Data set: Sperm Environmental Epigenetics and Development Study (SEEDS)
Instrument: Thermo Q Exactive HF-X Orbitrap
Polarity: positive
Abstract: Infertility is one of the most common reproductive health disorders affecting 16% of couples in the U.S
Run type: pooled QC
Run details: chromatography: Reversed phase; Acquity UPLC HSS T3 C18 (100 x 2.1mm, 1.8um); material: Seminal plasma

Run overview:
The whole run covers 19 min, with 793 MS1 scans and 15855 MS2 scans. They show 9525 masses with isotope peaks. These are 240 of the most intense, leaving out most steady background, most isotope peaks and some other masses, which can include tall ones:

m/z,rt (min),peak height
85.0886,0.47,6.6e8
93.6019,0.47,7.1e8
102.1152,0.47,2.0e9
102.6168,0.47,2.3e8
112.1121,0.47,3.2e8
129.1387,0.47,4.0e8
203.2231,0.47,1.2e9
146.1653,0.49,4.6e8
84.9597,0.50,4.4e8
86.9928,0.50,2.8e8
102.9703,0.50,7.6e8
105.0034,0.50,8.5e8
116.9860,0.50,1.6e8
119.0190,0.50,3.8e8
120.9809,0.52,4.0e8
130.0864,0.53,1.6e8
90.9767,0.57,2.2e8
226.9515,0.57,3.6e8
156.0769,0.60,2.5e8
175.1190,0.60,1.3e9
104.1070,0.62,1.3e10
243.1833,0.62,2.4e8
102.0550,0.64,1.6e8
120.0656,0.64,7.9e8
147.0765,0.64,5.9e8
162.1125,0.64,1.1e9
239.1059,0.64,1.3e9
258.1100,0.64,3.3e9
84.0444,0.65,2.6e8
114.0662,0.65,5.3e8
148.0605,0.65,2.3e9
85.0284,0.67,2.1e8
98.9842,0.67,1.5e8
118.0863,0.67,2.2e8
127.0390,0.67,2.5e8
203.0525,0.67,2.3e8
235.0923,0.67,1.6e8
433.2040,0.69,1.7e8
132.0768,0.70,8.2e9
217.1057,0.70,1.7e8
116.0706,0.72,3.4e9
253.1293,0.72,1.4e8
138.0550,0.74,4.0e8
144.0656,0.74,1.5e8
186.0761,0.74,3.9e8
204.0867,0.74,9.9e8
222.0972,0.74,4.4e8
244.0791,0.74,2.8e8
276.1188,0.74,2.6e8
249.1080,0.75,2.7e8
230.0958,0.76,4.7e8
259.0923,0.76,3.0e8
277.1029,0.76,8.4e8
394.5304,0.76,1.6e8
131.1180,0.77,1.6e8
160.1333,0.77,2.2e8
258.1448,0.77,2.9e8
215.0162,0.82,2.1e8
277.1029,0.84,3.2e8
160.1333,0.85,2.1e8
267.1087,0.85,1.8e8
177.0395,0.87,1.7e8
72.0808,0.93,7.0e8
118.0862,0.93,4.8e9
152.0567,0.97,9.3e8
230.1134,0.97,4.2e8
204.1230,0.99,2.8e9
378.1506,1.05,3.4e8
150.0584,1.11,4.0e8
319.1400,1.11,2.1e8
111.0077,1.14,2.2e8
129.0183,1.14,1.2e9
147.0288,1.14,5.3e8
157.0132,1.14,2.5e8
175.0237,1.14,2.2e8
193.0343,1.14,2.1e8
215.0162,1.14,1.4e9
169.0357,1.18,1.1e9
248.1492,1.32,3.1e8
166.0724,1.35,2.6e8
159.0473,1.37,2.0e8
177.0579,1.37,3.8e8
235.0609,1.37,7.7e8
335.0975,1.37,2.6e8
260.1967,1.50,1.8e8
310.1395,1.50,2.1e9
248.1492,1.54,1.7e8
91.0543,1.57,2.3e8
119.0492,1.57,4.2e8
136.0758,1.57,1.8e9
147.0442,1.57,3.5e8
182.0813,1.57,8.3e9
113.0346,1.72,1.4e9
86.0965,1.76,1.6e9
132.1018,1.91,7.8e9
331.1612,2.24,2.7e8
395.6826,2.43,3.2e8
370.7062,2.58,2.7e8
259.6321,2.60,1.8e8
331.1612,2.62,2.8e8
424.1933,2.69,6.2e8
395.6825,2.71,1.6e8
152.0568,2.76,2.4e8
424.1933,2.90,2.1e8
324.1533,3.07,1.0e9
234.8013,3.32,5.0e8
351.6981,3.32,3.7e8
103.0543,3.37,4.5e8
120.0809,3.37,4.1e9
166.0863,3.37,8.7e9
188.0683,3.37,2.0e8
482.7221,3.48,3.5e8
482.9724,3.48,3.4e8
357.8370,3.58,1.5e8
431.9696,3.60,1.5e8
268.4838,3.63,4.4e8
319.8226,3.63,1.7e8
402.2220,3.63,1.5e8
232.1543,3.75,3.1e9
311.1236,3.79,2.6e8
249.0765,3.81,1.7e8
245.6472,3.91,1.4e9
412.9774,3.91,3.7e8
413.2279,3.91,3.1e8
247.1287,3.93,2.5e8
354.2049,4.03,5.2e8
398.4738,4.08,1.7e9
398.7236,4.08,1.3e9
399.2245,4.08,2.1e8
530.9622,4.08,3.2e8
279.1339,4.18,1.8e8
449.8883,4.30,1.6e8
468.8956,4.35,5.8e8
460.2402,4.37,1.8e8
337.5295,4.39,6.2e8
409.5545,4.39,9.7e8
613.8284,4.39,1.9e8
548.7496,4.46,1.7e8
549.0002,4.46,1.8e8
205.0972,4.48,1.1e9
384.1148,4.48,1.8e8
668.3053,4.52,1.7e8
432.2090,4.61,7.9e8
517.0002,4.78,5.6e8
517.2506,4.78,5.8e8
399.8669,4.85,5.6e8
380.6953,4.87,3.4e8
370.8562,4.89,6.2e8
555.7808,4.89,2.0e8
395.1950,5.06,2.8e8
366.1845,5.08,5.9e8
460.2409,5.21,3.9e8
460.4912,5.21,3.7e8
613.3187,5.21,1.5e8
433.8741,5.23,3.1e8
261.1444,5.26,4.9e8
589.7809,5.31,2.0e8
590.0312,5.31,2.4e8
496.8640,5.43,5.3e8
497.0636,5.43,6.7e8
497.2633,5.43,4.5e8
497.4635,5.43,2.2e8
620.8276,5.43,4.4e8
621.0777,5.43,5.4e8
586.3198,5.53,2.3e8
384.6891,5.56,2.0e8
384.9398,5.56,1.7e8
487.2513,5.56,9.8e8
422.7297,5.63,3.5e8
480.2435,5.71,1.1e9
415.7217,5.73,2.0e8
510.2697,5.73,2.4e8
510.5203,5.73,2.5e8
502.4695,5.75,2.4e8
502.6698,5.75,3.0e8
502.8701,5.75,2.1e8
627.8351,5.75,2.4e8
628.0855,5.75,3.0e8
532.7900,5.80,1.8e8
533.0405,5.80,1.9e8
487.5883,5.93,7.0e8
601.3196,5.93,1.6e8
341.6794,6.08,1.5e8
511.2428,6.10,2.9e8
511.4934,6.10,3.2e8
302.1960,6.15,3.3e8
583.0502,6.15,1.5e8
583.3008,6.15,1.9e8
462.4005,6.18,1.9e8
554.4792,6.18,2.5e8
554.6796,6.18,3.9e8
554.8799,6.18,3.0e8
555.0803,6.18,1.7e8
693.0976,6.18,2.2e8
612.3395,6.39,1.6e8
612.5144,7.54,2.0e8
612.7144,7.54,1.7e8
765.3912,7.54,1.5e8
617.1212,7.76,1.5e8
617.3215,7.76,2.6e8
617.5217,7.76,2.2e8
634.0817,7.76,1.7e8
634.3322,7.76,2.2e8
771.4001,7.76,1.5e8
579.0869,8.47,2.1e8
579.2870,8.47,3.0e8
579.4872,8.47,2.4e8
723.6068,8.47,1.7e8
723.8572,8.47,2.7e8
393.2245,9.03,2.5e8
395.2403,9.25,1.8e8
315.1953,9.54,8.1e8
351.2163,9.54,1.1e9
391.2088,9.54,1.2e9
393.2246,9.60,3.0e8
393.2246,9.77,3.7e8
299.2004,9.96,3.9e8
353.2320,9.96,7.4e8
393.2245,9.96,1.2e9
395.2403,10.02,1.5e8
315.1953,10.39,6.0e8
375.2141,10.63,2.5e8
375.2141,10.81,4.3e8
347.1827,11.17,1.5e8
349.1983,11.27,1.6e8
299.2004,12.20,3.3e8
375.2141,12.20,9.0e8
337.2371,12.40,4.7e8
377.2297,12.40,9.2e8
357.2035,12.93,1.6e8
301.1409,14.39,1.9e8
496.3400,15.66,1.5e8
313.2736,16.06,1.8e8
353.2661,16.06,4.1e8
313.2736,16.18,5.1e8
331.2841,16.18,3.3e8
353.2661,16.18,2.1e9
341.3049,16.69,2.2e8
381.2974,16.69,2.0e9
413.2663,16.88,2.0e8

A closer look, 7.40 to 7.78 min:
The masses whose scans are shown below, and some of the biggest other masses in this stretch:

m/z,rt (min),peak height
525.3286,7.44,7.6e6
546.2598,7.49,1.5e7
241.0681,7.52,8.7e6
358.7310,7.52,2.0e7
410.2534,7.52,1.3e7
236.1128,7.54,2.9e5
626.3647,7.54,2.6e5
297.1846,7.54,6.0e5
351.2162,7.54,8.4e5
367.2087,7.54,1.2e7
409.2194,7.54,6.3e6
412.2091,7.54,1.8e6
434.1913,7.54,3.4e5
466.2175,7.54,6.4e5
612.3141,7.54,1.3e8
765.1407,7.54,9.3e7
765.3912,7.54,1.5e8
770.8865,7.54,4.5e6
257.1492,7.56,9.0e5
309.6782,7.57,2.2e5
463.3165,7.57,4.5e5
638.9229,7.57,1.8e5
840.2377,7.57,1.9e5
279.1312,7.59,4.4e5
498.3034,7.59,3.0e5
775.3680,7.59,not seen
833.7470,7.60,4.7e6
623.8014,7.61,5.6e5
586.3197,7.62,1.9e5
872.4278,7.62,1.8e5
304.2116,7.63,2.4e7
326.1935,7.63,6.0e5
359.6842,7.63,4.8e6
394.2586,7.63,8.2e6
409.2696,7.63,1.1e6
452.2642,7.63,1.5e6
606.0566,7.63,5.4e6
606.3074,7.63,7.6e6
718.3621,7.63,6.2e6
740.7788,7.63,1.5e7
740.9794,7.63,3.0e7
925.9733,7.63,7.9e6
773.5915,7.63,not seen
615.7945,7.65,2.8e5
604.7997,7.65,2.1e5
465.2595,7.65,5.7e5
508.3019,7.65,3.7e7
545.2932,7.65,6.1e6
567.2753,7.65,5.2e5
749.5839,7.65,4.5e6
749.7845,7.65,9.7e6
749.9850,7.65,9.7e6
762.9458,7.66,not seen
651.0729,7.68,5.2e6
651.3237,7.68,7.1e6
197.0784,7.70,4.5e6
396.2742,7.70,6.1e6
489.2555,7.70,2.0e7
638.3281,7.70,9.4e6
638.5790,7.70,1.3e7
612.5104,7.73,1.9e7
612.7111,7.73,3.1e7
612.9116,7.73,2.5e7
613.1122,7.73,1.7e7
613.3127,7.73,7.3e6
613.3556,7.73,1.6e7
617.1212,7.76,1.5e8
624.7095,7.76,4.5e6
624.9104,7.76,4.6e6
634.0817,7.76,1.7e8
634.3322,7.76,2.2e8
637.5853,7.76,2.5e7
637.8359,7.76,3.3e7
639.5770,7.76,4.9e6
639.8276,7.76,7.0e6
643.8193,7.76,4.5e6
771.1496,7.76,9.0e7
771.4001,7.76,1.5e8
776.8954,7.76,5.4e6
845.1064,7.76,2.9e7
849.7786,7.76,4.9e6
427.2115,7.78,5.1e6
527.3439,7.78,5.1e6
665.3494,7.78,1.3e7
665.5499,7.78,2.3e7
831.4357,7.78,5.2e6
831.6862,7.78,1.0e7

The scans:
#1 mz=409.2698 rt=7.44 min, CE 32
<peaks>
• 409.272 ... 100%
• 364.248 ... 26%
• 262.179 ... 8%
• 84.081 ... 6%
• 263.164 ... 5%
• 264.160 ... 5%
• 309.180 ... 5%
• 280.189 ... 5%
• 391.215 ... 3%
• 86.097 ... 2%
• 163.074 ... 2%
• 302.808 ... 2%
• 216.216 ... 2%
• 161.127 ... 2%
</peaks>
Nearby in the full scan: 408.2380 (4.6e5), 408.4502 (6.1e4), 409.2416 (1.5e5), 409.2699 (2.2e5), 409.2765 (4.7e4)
Composition C22H37N2O5+; not identified further. Estimated probability 0.95.
Peak formulas, by exact mass:
  409.272 = precursor
  364.248 = C21H34NO4+ loss of CH3NO
  309.180 = C16H25N2O4+
  264.160 = C15H22NO3+
  263.164 = C16H23O3+
  86.097 = C5H12N+
  84.081 = C5H10N+

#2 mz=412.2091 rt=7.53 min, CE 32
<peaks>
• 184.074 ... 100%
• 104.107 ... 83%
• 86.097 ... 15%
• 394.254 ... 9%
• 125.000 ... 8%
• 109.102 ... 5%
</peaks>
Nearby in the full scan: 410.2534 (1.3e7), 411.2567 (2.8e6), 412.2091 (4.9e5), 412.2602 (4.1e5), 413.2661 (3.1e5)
Tentatively the lipid LPC 9:1;O (C17H34NO8P, [M+H]+). Estimated probability 0.75.
Peak formulas, by exact mass:
  184.074 = C5H15NO4P+
  125.000 = C2H6O4P+
  109.102 = C8H13+
  104.107 = C5H14NO+
  86.097 = C5H12N+

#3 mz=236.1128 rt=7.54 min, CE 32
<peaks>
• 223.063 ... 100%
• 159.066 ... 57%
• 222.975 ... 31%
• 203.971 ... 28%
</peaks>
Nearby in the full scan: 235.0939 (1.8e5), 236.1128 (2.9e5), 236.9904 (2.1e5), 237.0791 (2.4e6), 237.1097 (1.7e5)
Composition C9H18NO6+; not identified further. Another ion of the same compound would help confirm this. Some main peaks are unassigned, so the spectrum may be mixed.

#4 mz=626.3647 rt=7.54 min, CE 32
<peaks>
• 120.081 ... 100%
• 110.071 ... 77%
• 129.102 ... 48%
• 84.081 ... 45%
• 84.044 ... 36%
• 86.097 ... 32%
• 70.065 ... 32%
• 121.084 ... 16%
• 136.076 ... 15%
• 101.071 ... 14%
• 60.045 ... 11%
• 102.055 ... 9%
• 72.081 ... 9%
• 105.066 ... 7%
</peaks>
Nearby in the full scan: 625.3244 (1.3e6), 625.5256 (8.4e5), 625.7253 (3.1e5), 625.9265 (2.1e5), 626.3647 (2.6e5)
Small ions: 136.076 C8H10NO+, 129.102 C6H13N2O+, 120.081 C8H10N+, 110.071 C5H8N3+, 105.066 C3H9N2O2+, 102.055 C4H8NO2+, 101.071 C4H9N2O+, 86.097 C5H12N+, 84.081 C5H10N+, 84.044 C4H6NO+, 72.081 C4H10N+, 70.065 C4H8N+, 60.045 C2H6NO+. Possible markers: 136.076 (tyrosine immonium), 120.081 (phenylalanine immonium), 110.071 (histidine immonium). Ranked ion formulas (unconfirmed): C31H52N3O10+ 0.23. The spectrum may be mixed.

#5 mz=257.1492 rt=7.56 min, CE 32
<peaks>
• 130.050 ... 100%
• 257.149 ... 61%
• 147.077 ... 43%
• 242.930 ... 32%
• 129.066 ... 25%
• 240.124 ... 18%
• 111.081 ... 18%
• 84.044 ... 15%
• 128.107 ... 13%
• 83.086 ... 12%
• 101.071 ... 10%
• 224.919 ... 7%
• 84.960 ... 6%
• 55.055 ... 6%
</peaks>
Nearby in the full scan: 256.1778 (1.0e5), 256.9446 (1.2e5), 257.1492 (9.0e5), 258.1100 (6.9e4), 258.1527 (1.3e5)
Ion formula probably C12H21N2O4+. Estimated probability 0.61.
Peak formulas, by exact mass:
  257.149 = precursor
  240.124 = C12H18NO4+ loss of NH3
  147.077 = C5H11N2O3+
  130.050 = C5H8NO3+
  129.066 = C5H9N2O2+
  128.107 = C7H14NO+
  111.081 = C7H11O+
  101.071 = C4H9N2O+
  84.044 = C4H6NO+
  83.086 = C6H11+
  55.055 = C4H7+

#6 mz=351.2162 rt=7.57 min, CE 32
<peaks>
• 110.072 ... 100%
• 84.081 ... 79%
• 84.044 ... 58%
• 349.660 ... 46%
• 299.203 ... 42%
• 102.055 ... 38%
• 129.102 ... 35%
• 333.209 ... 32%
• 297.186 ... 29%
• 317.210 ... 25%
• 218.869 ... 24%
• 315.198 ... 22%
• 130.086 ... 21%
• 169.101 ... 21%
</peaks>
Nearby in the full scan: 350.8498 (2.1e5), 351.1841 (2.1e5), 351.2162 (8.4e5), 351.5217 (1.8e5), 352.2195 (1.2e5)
Precursor loses 3 H2O to 297.186. Small ions: 169.101 C13H13+, 130.086 C6H12NO2+, 129.102 C6H13N2O+, 110.072 C5H8N3+, 102.055 C4H8NO2+, 84.081 C5H10N+, 84.044 C4H6NO+. Possible markers: 110.072 (histidine immonium), 84.081 (lysine or pipecolate immonium), 84.044 (glutamate or glutamine fragment).

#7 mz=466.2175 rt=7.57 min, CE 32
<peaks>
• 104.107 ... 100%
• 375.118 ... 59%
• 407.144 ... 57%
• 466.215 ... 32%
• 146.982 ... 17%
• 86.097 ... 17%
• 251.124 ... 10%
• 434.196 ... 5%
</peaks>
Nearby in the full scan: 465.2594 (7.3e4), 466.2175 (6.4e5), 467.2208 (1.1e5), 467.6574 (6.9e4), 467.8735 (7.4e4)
Precursor loses C3H9N to 407.144. Small ions: 104.107 C5H14NO+, 86.097 C5H12N+. Possible markers: 104.107 (choline), 86.097 (leucine or isoleucine immonium).

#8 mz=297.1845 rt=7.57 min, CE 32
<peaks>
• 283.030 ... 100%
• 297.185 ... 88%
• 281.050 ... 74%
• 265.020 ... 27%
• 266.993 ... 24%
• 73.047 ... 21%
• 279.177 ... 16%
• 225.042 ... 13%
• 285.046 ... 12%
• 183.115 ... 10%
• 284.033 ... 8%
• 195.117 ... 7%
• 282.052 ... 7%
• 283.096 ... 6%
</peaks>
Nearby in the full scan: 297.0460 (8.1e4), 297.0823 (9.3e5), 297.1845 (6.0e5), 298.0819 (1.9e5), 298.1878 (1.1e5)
Probably not a sample metabolite as such: magnesium adduct ion, MgC14H29N2OS+. Estimated probability 0.95. The spectrum may be mixed.

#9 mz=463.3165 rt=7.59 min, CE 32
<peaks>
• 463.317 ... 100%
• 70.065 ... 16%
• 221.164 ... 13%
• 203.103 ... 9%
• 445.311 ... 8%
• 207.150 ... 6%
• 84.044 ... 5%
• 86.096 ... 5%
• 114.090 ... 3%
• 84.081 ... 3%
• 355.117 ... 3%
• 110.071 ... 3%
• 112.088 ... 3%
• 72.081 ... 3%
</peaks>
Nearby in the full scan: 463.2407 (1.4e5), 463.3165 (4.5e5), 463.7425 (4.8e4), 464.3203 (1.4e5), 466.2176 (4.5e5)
Ion formula probably C26H43N2O5+. Estimated probability 0.65.
Peak formulas, by exact mass:
  463.317 = precursor
  221.164 = C13H21N2O+
  207.150 = C12H19N2O+
  203.103 = C8H15N2O4+
  86.096 = C5H12N+
  84.081 = C5H10N+
  84.044 = C4H6NO+
  72.081 = C4H10N+
  70.065 = C4H8N+

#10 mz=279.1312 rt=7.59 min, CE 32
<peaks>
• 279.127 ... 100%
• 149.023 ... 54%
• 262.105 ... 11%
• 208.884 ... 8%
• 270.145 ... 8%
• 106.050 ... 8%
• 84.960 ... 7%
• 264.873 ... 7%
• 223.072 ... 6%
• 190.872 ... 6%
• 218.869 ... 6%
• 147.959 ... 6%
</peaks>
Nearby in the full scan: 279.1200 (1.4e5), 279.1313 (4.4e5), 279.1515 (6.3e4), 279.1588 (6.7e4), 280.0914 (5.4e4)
Precursor loses NH3 to 262.105. Small ions: 106.050 C3H8NO3+. Ranked ion formulas (unconfirmed): C12H20N2NaO4+ 0.20.

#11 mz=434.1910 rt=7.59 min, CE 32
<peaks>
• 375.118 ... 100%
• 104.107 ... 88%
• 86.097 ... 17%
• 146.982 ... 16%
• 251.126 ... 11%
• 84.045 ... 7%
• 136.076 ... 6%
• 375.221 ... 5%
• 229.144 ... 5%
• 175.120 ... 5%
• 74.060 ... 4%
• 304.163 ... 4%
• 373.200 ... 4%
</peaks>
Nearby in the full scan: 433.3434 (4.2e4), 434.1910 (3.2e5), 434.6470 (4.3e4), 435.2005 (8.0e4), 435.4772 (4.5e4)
Elutes with scan 2, and the two masses fit one molecule, C17H34NO8P, as [M+H]+ there and [M+Na]+ here. Tentatively the lipid LPC 9:1;O (C17H34NO8P, [M+Na]+). Estimated probability 0.50.
Peak formulas, by exact mass:
  375.118 = C14H25NaO8P+ loss of C3H9N
  251.126 = C12H20NaO4+
  229.144 = C12H21O4+
  146.982 = C2H5NaO4P+
  136.076 = C8H10NO+
  104.107 = C5H14NO+
  86.097 = C5H12N+
  84.045 = C4H6NO+
  74.060 = C3H8NO+

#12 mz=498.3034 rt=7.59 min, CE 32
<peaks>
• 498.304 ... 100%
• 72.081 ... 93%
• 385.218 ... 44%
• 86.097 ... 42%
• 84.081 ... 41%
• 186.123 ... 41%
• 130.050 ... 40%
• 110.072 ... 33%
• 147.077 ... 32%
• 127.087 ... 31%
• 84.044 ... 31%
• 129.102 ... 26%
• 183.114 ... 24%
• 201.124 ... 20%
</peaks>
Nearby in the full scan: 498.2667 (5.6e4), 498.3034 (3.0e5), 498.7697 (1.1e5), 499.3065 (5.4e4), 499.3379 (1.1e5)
Small ions: 147.077 C5H11N2O3+, 130.050 C5H8NO3+, 129.102 C6H13N2O+, 127.087 C6H11N2O+, 110.072 C5H8N3+, 86.097 C5H12N+, 84.081 C5H10N+, 84.044 C4H6NO+, 72.081 C4H10N+. Possible markers: 110.072 (histidine immonium), 86.097 (leucine or isoleucine immonium), 84.081 (lysine or pipecolate immonium).

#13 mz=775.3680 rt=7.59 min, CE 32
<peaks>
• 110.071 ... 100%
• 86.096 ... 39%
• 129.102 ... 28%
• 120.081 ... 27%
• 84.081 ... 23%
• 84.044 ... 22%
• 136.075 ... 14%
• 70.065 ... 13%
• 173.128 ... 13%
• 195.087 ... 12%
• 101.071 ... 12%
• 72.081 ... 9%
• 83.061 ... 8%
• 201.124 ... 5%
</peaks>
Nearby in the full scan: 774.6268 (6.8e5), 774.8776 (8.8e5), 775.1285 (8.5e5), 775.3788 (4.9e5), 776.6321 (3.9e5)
Small ions: 173.128 C8H17N2O2+, 136.075 C8H10NO+, 129.102 C6H13N2O+, 120.081 C8H10N+, 110.071 C5H8N3+, 101.071 C4H9N2O+, 86.096 C5H12N+, 84.081 C5H10N+, 84.044 C4H6NO+, 83.061 C4H7N2+, 72.081 C4H10N+, 70.065 C4H8N+. Possible markers: 120.081 (phenylalanine immonium), 110.071 (histidine immonium), 86.096 (leucine or isoleucine immonium).

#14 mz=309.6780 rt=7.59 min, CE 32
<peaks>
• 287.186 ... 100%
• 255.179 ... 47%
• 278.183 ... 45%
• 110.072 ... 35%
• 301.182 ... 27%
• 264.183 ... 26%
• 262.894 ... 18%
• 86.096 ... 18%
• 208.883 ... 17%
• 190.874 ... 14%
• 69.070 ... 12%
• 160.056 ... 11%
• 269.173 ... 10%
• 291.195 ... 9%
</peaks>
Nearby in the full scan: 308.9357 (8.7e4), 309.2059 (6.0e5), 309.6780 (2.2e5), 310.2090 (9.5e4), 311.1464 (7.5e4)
Small ions: 86.096 C5H12N+, 69.070 C5H9+. Possible markers: 86.096 (leucine or isoleucine immonium). The spectrum may be mixed.

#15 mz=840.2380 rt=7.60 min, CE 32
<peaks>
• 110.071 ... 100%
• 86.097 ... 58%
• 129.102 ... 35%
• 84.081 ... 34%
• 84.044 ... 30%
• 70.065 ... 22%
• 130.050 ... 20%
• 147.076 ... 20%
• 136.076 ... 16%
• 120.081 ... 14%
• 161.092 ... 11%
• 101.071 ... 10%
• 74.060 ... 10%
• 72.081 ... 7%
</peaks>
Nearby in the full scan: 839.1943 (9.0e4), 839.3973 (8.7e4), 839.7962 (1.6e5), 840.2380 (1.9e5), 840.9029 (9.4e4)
Small ions: 161.092 C6H13N2O3+, 147.076 C5H11N2O3+, 130.050 C5H8NO3+, 129.102 C6H13N2O+, 120.081 C8H10N+, 110.071 C5H8N3+, 101.071 C4H9N2O+, 86.097 C5H12N+, 84.081 C5H10N+, 84.044 C4H6NO+, 74.060 C3H8NO+, 72.081 C4H10N+, 70.065 C4H8N+. Possible markers: 110.071 (histidine immonium), 86.097 (leucine or isoleucine immonium), 84.081 (lysine or pipecolate immonium). The spectrum may be mixed.

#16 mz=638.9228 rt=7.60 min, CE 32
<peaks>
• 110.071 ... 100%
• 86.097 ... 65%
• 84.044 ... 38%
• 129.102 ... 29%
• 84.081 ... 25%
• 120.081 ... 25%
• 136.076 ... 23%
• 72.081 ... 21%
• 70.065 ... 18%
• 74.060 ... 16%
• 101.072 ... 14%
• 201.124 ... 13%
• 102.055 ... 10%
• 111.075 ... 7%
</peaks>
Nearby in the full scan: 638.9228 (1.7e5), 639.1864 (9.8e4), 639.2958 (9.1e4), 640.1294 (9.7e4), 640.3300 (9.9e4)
Small ions: 136.076 C8H10NO+, 129.102 C6H13N2O+, 120.081 C8H10N+, 110.071 C5H8N3+, 102.055 C4H8NO2+, 86.097 C5H12N+, 84.081 C5H10N+, 84.044 C4H6NO+, 74.060 C3H8NO+, 72.081 C4H10N+, 70.065 C4H8N+. Possible markers: 136.076 (tyrosine immonium), 120.081 (phenylalanine immonium), 110.071 (histidine immonium). The spectrum may be mixed.

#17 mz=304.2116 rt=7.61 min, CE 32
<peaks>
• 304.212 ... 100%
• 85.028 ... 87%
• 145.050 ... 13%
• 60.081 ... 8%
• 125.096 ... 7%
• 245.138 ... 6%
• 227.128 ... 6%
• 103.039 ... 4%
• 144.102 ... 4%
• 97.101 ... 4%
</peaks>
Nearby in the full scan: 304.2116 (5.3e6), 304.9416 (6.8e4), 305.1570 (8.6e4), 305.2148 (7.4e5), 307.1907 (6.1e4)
[M+H]+ of CAR 8:0;O, C15H29NO5 (rule-based lipid annotation).
Peak formulas, by exact mass:
  304.212 = precursor
  245.138 = C12H21O5+ loss of C3H9N
  227.128 = C12H19O4+
  145.050 = C6H9O4+
  144.102 = C7H14NO2+
  125.096 = C8H13O+
  103.039 = C4H7O3+
  97.101 = C7H13+
  85.028 = C4H5O2+
  60.081 = C3H10N+

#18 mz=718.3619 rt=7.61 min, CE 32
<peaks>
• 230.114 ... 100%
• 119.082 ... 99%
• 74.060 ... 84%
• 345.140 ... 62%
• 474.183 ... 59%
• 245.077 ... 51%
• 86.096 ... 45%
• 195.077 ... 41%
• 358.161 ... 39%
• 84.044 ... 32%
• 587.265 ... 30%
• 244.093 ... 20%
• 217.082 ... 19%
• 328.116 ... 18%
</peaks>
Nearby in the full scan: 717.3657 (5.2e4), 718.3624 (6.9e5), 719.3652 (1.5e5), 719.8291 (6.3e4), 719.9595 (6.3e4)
Ion C30H52N7O13+, likely [M+H]+ of C30H51N7O13; structure open. Estimated probability 0.99.
Peak formulas, by exact mass:
  474.183 = C18H28N5O10+
  358.161 = C15H24N3O7+
  328.116 = C14H14N7O3+
  245.077 = C9H13N2O6+
  244.093 = C9H14N3O5+
  230.114 = C9H16N3O4+
  217.082 = C8H13N2O5+
  195.077 = C9H11N2O3+
  119.082 = C4H11N2O2+
  86.096 = C5H12N+
  84.044 = C4H6NO+
  74.060 = C3H8NO+

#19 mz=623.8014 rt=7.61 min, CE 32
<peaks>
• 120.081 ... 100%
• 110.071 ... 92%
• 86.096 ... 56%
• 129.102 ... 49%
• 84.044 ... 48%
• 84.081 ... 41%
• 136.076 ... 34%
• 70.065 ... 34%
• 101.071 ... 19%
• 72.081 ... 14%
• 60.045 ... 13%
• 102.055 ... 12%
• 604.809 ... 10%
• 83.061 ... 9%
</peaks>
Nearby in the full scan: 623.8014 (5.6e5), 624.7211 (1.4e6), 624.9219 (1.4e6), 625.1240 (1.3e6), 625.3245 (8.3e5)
Small ions: 136.076 C8H10NO+, 129.102 C6H13N2O+, 120.081 C8H10N+, 110.071 C5H8N3+, 102.055 C4H8NO2+, 101.071 C4H9N2O+, 86.096 C5H12N+, 84.081 C5H10N+, 84.044 C4H6NO+, 83.061 C4H7N2+, 72.081 C4H10N+, 70.065 C4H8N+, 60.045 C2H6NO+. Possible markers: 136.076 (tyrosine immonium), 120.081 (phenylalanine immonium), 110.071 (histidine immonium). The spectrum may be mixed.

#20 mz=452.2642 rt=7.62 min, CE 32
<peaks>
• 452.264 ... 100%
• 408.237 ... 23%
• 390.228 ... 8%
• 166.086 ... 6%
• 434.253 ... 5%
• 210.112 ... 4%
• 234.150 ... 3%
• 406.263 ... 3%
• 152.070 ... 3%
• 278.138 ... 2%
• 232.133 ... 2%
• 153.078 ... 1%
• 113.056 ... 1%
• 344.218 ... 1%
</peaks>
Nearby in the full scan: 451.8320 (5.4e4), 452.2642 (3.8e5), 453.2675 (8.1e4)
Ion formula probably C24H38NO7+. Estimated probability 0.81.
Peak formulas, by exact mass:
  452.264 = precursor
  434.253 = C24H36NO6+ loss of H2O
  408.237 = C22H34NO6+ loss of C2H4O
  390.228 = C22H32NO5+ loss of C2H6O2
  278.138 = C15H20NO4+
  234.150 = C14H20NO2+
  232.133 = C14H18NO2+
  210.112 = C11H16NO3+
  166.086 = C9H12NO2+
  152.070 = C8H10NO2+

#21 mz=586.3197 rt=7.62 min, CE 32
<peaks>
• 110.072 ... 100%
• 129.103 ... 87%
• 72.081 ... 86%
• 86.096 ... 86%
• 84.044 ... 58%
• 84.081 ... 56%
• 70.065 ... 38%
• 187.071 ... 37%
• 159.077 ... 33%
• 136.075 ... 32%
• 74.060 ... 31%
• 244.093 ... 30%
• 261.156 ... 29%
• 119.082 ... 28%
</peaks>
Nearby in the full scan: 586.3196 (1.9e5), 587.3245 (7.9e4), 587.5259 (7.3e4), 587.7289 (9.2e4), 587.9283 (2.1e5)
Composition C25H44N7O9+; not identified further. Another ion of the same compound would help confirm this. Estimated probability 0.93.
Peak formulas, by exact mass:
  261.156 = C10H21N4O4+
  187.071 = C7H11N2O4+
  159.077 = C6H11N2O3+
  136.075 = C8H10NO+
  129.103 = C6H13N2O+
  119.082 = C4H11N2O2+
  110.072 = C5H8N3+
  86.096 = C5H12N+
  84.081 = C5H10N+
  84.044 = C4H6NO+
  74.060 = C3H8NO+
  72.081 = C4H10N+
  70.065 = C4H8N+

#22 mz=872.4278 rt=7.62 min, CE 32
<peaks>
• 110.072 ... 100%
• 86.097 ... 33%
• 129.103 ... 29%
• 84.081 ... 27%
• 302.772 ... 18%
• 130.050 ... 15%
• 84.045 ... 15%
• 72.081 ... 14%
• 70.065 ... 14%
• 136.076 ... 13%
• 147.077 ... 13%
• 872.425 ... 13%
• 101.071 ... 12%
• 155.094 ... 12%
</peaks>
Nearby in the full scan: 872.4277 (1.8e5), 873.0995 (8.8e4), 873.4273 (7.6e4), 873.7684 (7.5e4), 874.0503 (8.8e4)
Tentatively the lipid LPC 9:1;O2 (C17H34NO9P, [2M+NH4]+). Another ion of the same compound would help confirm this. Estimated probability 0.51.
Peak formulas, by exact mass:
  872.425 = precursor
  147.077 = C5H11N2O3+
  136.076 = C8H10NO+
  130.050 = C5H8NO3+
  129.103 = C6H13N2O+
  110.072 = C5H8N3+
  101.071 = C4H9N2O+
  86.097 = C5H12N+
  84.081 = C5H10N+
  84.045 = C4H6NO+
  72.081 = C4H10N+
  70.065 = C4H8N+

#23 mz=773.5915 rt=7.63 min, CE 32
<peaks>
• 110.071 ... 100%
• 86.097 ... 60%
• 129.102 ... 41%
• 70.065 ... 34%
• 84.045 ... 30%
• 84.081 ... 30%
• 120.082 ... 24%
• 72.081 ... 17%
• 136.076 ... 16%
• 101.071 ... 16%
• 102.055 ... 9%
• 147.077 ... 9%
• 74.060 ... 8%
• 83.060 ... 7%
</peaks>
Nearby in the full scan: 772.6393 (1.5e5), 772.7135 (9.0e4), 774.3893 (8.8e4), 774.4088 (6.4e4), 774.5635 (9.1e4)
Small ions: 136.076 C8H10NO+, 129.102 C6H13N2O+, 110.071 C5H8N3+, 102.055 C4H8NO2+, 101.071 C4H9N2O+, 86.097 C5H12N+, 84.081 C5H10N+, 84.045 C4H6NO+, 83.060 C4H7N2+, 74.060 C3H8NO+, 72.081 C4H10N+, 70.065 C4H8N+. Possible markers: 136.076 (tyrosine immonium), 110.071 (histidine immonium), 86.097 (leucine or isoleucine immonium).

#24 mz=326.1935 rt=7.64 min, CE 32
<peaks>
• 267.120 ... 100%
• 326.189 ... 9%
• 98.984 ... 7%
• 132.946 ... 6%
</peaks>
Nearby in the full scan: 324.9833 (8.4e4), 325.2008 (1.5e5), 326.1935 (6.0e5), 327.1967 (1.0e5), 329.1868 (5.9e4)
Comes out with scan 17, and together they fit one molecule, C15H29NO5, as [M+H]+ there and [M+Na]+ here. Tentatively the lipid CAR 8:0;O (C15H29NO5, [M+Na]+). Estimated probability 0.52.
Peak formulas, by exact mass:
  267.120 = C12H20NaO5+ loss of C3H9N

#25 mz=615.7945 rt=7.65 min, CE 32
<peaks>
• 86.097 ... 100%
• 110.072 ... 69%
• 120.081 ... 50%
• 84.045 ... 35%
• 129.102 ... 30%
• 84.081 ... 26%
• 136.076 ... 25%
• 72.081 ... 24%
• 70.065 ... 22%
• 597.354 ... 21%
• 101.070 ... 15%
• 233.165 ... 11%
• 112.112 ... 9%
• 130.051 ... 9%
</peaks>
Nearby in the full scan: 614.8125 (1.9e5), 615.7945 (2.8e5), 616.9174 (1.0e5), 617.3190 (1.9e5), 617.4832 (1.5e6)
Small ions: 136.076 C8H10NO+, 130.051 C5H8NO3+, 129.102 C6H13N2O+, 120.081 C8H10N+, 112.112 C7H14N+, 110.072 C5H8N3+, 86.097 C5H12N+, 84.081 C5H10N+, 84.045 C4H6NO+, 72.081 C4H10N+, 70.065 C4H8N+. Possible markers: 136.076 (tyrosine immonium), 120.081 (phenylalanine immonium), 110.072 (histidine immonium). The spectrum may be mixed.

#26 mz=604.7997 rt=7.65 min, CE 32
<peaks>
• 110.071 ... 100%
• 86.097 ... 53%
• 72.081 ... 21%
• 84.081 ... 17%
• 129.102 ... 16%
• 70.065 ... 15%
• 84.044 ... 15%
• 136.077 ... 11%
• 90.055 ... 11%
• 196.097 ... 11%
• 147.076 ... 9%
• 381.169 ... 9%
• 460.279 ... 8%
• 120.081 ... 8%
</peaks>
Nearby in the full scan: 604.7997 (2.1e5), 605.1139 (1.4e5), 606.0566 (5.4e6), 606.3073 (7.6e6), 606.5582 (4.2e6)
Small ions: 147.076 C5H11N2O3+, 129.102 C6H13N2O+, 120.081 C8H10N+, 110.071 C5H8N3+, 90.055 C3H8NO2+, 86.097 C5H12N+, 84.081 C5H10N+, 84.044 C4H6NO+, 72.081 C4H10N+, 70.065 C4H8N+. Possible markers: 110.071 (histidine immonium), 86.097 (leucine or isoleucine immonium), 84.081 (lysine or pipecolate immonium). The spectrum may be mixed.

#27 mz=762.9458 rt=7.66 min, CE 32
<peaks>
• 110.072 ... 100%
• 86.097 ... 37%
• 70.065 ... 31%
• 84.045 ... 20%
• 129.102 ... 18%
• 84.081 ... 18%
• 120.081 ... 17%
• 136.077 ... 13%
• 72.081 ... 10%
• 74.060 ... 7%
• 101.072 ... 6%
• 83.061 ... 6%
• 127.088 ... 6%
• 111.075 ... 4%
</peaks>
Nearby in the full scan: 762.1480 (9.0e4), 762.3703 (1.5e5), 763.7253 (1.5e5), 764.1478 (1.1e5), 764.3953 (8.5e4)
Small ions: 129.102 C6H13N2O+, 120.081 C8H10N+, 110.072 C5H8N3+, 101.072 C4H9N2O+, 86.097 C5H12N+, 84.081 C5H10N+, 84.045 C4H6NO+, 83.061 C4H7N2+, 74.060 C3H8NO+, 72.081 C4H10N+, 70.065 C4H8N+. Possible markers: 120.081 (phenylalanine immonium), 110.072 (histidine immonium), 86.097 (leucine or isoleucine immonium).

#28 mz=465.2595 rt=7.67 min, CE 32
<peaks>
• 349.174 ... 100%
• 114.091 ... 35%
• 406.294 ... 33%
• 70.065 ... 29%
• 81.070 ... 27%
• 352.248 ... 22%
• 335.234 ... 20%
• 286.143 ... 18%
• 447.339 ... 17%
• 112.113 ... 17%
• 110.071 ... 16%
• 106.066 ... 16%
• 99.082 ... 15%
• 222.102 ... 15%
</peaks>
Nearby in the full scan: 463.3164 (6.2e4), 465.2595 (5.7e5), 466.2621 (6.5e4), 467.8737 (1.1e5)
Small ions: 114.091 C6H12NO+, 112.113 C7H14N+, 110.071 C5H8N3+, 106.066 C7H8N+, 81.070 C6H9+, 70.065 C4H8N+. Possible markers: 110.071 (histidine immonium), 70.065 (proline immonium).

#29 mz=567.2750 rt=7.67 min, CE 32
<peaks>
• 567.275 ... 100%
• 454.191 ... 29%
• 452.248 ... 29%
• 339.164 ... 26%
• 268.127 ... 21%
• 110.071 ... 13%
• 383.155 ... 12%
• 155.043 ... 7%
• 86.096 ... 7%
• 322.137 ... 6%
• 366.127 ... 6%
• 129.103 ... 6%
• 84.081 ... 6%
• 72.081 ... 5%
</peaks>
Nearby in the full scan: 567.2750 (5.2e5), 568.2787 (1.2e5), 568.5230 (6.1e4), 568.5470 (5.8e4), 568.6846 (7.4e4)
Ion formula probably C23H40N6NaO9+. Estimated probability 0.70.
Peak formulas, by exact mass:
  567.275 = precursor
  454.191 = C17H29N5NaO8+
  452.248 = C19H35N5NaO6+
  383.155 = C14H24N4NaO7+
  366.127 = C14H21N3NaO7+
  268.127 = C10H19N3NaO4+
  155.043 = C4H8N2NaO3+
  129.103 = C6H13N2O+
  110.071 = C5H8N3+
  86.096 = C5H12N+
  84.081 = C5H10N+
  72.081 = C4H10N+

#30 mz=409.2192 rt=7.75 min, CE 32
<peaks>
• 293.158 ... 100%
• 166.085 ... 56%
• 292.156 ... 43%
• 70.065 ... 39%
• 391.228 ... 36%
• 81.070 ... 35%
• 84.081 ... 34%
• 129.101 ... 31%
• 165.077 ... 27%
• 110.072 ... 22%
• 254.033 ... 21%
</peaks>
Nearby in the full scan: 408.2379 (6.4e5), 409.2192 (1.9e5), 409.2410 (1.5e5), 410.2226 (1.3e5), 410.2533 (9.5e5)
Small ions: 84.081 C5H10N+, 81.070 C6H9+, 70.065 C4H8N+. Possible markers: 84.081 (lysine or pipecolate immonium), 70.065 (proline immonium). The spectrum may be mixed.

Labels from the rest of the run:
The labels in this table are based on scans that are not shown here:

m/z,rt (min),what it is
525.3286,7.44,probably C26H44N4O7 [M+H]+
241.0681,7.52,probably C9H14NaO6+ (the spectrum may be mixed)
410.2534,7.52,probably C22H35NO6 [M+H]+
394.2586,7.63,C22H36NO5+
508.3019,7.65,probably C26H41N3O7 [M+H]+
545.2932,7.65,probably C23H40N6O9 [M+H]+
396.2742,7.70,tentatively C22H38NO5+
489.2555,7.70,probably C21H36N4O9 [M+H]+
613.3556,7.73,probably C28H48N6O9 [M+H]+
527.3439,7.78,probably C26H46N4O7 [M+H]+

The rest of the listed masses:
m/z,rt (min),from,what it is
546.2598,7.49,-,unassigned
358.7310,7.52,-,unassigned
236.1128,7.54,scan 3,probably C9H18NO6+ (the spectrum may be mixed)
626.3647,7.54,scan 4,unassigned
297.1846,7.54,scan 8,probably a magnesium adduct ion
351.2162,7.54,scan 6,unassigned
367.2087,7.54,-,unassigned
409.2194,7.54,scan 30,unassigned
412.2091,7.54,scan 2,"tentatively LPC 9:1;O, C17H34NO8P [M+H]+"
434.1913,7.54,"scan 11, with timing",probably [M+Na]+ of the molecule that gives 412.2091 (tentatively LPC 9:1;O)
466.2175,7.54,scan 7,unassigned
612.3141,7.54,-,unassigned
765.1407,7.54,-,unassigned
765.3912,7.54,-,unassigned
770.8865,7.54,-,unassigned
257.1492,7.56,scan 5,tentatively C12H21N2O4+
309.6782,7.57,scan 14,unassigned
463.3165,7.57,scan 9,tentatively C26H43N2O5+
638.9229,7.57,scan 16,unassigned
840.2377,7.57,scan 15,unassigned
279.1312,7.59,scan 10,unassigned
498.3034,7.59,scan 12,unassigned
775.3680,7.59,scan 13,unassigned
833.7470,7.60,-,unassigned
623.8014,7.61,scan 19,unassigned
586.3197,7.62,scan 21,probably C25H44N7O9+
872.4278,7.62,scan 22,"tentatively LPC 9:1;O2, C17H34NO9P [2M+NH4]+"
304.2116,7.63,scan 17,"CAR 8:0;O, C15H29NO5 [M+H]+"
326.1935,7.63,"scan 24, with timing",probably [M+Na]+ of the molecule that gives 304.2116 (CAR 8:0;O)
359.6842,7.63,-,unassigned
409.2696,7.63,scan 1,C22H37N2O5+
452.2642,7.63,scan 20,tentatively C24H38NO7+
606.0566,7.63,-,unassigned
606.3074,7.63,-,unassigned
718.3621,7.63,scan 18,probably C30H51N7O13 [M+H]+
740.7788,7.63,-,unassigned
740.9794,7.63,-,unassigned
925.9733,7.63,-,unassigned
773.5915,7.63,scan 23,unassigned
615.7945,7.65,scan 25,unassigned
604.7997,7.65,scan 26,unassigned
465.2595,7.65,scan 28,unassigned
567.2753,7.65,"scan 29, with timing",probably [M+Na]+ of the molecule that gives 545.2932 (C23H40N6O9)
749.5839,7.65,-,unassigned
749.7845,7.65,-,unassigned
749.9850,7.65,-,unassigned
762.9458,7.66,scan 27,unassigned
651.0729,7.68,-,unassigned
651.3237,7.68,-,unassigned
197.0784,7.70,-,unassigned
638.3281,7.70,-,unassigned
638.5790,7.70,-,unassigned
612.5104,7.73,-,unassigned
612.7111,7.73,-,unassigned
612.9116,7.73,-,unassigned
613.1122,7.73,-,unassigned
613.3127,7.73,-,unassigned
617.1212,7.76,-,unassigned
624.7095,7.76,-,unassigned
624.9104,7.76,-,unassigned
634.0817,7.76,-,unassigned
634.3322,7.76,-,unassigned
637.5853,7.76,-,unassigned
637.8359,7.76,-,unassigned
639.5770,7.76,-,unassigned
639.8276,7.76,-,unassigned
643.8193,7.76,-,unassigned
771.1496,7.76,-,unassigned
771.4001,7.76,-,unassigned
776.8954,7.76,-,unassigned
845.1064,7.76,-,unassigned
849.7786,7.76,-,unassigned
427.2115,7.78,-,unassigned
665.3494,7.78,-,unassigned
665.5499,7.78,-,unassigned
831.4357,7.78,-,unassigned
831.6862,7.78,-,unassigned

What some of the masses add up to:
- At 7.54 min, 2 masses probably come from one molecule, tentatively LPC 9:1;O (C17H34NO8P): 412.2091 [M+H]+ and 434.1913 [M+Na]+.
- At 7.63 min, 2 masses probably come from one molecule, CAR 8:0;O (C15H29NO5): 304.2116 [M+H]+ and 326.1935 [M+Na]+.
- At 7.65 min, 2 masses probably come from one molecule, C23H40N6O9: 545.2932 [M+H]+ and 567.2753 [M+Na]+.